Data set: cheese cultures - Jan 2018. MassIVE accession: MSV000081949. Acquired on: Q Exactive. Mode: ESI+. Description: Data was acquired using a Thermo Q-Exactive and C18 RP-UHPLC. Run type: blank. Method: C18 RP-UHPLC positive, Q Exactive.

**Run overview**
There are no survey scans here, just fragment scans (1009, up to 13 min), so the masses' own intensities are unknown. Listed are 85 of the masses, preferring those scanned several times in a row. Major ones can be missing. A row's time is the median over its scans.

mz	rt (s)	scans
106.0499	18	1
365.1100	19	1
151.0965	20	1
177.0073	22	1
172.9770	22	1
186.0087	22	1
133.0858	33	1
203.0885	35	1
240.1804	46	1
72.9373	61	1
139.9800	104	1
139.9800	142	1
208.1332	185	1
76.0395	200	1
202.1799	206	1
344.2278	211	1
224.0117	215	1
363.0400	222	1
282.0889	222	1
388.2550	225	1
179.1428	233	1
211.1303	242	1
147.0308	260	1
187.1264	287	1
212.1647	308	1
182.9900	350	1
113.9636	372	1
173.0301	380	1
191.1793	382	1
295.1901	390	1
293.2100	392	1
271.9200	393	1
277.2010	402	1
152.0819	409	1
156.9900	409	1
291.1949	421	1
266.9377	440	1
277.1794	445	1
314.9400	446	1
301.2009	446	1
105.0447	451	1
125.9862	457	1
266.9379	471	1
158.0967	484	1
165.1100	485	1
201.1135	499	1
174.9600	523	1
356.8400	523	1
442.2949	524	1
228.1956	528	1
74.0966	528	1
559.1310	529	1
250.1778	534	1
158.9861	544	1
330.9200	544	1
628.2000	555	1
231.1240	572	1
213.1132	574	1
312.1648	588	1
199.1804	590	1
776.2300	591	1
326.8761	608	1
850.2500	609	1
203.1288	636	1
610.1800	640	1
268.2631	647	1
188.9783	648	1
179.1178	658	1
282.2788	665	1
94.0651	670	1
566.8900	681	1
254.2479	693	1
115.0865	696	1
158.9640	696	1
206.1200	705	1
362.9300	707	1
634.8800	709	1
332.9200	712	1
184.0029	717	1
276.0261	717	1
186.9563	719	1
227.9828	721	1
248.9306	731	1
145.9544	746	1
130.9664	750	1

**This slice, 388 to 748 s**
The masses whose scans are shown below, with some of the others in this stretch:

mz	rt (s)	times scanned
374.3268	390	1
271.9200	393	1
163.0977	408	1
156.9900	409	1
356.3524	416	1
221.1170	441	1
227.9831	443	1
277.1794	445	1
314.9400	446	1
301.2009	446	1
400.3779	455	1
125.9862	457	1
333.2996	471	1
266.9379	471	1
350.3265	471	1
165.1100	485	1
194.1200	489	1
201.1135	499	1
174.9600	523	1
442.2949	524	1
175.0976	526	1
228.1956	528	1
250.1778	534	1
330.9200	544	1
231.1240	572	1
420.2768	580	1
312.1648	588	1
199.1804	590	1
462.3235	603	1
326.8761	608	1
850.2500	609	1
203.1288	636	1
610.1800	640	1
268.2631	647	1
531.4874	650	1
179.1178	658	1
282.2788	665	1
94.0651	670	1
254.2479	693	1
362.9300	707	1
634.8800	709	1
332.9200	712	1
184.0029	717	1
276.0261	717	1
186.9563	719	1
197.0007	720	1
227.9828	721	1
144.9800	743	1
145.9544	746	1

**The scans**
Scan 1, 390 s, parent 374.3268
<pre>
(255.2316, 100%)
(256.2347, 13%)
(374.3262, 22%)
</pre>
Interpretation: [M]+ of C21H44NO4; a weak lead is bis(2-hydroxyethyl)-methyl-(2-tetradecanoyloxyethyl)azanium, CCCCCCCCCCCCCC(=O)OCC[N+](C)(CCO)CCO or something close to it. Estimated probability 0.60.
Annotated peaks: m/z 374.3262 C21H44NO4+ precursor; m/z 255.2316 C16H31O2+ loss of C5H13NO2

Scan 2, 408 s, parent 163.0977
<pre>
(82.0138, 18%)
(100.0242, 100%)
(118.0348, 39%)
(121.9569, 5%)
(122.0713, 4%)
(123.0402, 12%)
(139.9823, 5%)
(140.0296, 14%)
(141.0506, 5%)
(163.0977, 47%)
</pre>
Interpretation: Best ion formula, uncertain: C8H11N4+. This spectrum alone may not be enough to confirm it. Much of the strong signal is not assigned to this ion.

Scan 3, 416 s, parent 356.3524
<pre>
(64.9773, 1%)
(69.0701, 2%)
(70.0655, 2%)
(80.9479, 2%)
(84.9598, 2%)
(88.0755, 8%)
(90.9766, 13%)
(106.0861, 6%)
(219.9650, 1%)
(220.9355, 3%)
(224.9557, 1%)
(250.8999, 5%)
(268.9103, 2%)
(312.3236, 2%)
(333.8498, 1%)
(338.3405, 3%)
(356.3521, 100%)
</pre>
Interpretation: Best ion formula, uncertain: C22H46NO2+.

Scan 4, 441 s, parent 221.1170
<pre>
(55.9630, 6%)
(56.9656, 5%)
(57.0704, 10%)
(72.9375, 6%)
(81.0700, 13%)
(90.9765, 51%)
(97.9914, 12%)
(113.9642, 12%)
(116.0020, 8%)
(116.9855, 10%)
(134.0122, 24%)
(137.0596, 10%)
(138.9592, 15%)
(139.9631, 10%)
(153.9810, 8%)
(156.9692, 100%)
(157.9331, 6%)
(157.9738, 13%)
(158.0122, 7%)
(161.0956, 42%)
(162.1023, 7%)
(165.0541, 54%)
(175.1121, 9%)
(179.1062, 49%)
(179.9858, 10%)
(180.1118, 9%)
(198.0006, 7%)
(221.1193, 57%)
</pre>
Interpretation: Precursor loses C2H2O to 179.1062, C4H8 to 165.0541, C2H4O2 to 161.0956.

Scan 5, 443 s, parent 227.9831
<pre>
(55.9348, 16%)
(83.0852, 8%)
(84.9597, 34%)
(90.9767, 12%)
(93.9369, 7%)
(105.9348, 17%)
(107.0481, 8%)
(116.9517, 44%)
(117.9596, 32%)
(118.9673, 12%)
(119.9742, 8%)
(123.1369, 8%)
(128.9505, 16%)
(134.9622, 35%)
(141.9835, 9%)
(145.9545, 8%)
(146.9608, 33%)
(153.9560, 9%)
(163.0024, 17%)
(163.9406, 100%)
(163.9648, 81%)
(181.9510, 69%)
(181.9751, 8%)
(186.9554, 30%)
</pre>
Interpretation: Reads as inorganic or metal-containing ion. Estimated probability 0.80.

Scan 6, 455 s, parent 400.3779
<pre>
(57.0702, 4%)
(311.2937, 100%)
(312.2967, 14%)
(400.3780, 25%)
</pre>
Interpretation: Best ion formula, uncertain: C24H50NO3+. Estimated probability 0.86.
Annotated peaks: m/z 400.3780 C24H50NO3+ precursor; m/z 311.2937 C20H39O2+ loss of C4H11NO; m/z 57.0702 C4H9+
Chance of each structure for C24H50NO3 [M]+: 2-hydroxyethyl-dimethyl-(2-octadecanoyloxyethyl)azanium, CCCCCCCCCCCCCCCCCC(=O)OCC[N+](C)(C)CCO: 0.45; something else: 0.55

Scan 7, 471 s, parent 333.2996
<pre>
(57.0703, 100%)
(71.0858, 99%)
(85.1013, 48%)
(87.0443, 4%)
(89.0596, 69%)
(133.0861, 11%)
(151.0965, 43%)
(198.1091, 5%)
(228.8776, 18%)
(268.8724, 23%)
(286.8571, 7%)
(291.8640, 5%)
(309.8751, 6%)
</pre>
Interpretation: [M+H]+ of C19H40O4; a weak lead is 2-[2-(2-tridecoxyethoxy)ethoxy]ethanol, CCCCCCCCCCCCCOCCOCCOCCO or something close to it. Estimated probability 0.62.
Annotated peaks: m/z 151.0965 C6H15O4+ loss of C13H26; m/z 87.0443 C4H7O2+; m/z 85.1013 C6H13+; m/z 71.0858 C5H11+; m/z 57.0703 C4H9+

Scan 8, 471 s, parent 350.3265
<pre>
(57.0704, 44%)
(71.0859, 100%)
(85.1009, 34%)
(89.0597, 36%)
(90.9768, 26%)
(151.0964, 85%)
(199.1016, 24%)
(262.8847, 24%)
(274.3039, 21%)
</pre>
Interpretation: Appears at about the same time as scan 7, and together they fit one molecule, C19H40O4, as [M+H]+ there and [M+NH4]+ here. [M+NH4]+ of C19H40O4; a weak lead is 2-[2-(2-tridecoxyethoxy)ethoxy]ethanol, CCCCCCCCCCCCCOCCOCCOCCO or something close to it. Estimated probability 0.62. Class: Organooxygen compounds.
Annotated peaks: m/z 151.0964 C6H15O4+ loss of C13H29N; m/z 85.1009 C6H13+; m/z 71.0859 C5H11+; m/z 57.0704 C4H9+

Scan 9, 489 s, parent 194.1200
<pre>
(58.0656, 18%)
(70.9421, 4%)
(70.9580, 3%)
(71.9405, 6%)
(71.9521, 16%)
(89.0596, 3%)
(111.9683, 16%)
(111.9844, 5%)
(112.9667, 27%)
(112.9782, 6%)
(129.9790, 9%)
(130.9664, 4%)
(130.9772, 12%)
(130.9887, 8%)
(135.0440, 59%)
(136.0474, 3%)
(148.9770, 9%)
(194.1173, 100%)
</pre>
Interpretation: Ion C11H16NO2+, likely [M+H]+ of C11H15NO2; structure open.

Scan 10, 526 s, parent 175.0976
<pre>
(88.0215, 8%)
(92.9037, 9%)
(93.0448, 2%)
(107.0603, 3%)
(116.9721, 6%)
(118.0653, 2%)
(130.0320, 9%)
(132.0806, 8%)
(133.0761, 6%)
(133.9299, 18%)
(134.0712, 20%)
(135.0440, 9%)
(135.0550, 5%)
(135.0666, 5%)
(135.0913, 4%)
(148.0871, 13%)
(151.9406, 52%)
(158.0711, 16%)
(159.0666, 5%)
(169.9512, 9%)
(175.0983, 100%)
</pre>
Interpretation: Best ion formula, uncertain: C9H11N4+. This spectrum alone may not be enough to confirm it.

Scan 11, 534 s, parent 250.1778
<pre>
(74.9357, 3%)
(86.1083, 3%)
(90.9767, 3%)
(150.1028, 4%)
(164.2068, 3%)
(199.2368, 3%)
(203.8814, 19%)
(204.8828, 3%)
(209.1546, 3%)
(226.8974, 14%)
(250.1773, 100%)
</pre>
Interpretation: Reads as inorganic or metal-containing ion. Estimated probability 0.80.

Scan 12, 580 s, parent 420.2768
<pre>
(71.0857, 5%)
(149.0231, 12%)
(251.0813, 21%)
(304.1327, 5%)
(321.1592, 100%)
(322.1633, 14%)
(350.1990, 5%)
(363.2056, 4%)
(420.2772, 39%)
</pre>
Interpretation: Ranked ion formulas (unconfirmed): C21H42NO5S+ 0.13.

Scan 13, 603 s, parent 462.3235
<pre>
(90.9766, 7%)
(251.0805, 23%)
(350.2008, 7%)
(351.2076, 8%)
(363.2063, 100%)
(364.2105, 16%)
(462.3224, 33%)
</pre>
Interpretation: Ranked ion formulas (unconfirmed): C24H48NO5S+ 0.11.

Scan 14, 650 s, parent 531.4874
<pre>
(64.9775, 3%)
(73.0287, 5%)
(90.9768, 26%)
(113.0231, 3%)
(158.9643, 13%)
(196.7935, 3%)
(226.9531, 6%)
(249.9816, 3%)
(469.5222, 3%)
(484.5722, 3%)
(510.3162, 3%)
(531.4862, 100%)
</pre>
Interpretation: Unassigned.

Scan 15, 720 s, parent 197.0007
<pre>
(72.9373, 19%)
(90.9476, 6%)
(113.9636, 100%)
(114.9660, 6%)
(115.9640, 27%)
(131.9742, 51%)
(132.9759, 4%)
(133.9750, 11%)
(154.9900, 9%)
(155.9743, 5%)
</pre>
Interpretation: Reads as inorganic or metal-containing ion. Estimated probability 0.80.

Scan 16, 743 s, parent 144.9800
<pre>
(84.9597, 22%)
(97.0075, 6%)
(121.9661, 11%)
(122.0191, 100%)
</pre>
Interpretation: Reads as inorganic or metal-containing ion. Estimated probability 0.80.

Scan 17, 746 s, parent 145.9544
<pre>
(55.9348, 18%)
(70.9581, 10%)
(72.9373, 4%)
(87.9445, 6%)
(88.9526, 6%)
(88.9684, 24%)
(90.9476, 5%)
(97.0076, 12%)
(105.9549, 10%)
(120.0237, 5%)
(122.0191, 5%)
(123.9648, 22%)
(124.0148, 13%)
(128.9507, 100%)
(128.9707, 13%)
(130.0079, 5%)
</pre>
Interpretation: Reads as inorganic or metal-containing ion. Estimated probability 0.80.

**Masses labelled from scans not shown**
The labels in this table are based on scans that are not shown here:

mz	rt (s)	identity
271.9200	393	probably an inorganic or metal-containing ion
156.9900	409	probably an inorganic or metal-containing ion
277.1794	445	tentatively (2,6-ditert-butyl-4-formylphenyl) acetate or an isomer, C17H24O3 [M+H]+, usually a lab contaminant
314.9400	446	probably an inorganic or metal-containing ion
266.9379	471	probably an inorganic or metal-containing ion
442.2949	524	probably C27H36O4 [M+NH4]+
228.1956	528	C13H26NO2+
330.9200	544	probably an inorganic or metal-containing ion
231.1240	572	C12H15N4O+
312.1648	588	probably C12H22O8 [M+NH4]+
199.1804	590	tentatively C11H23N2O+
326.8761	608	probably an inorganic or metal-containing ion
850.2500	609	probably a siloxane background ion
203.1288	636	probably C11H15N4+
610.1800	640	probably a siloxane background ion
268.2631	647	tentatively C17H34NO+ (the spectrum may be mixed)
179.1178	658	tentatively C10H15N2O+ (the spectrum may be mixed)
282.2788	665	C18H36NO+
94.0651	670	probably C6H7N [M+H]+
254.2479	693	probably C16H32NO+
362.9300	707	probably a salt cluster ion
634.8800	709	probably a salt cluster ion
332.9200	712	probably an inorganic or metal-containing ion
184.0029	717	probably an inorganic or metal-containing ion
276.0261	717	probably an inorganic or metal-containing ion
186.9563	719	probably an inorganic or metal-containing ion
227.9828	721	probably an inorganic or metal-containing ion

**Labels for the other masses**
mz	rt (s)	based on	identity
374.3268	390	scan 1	tentatively bis(2-hydroxyethyl)-methyl-(2-tetradecanoyloxyethyl)azanium or an isomer, C21H44NO4 [M]+, usually a lab contaminant
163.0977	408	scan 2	tentatively C8H11N4+ (the spectrum may be mixed)
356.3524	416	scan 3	tentatively C22H46NO2+
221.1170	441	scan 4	no label
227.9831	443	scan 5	probably an inorganic or metal-containing ion
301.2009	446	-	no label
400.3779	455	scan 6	tentatively C24H50NO3+
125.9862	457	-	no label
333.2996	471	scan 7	tentatively 2-[2-(2-tridecoxyethoxy)ethoxy]ethanol or an isomer, C19H40O4 [M+H]+, usually a lab contaminant
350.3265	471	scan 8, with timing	probably [M+NH4]+ of the molecule that gives 333.2996 (tentatively 2-[2-(2-tridecoxyethoxy)ethoxy]ethanol or an isomer), usually a lab contaminant
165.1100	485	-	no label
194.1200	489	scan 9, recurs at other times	probably C11H15NO2 [M+H]+ (perhaps background, or a peak's tail)
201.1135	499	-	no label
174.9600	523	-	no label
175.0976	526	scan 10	tentatively C9H11N4+
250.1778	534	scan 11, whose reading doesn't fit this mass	no label
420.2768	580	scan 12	no label
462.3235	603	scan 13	no label
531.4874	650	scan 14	no label
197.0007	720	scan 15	probably an inorganic or metal-containing ion
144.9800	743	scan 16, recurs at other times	probably an inorganic or metal-containing ion (perhaps background, or a peak's tail)
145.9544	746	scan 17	probably an inorganic or metal-containing ion

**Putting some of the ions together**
- At 471 s, 2 masses probably come from one molecule, tentatively 2-[2-(2-tridecoxyethoxy)ethoxy]ethanol or an isomer (C19H40O4), usually a lab contaminant: 333.2996 [M+H]+ and 350.3265 [M+NH4]+.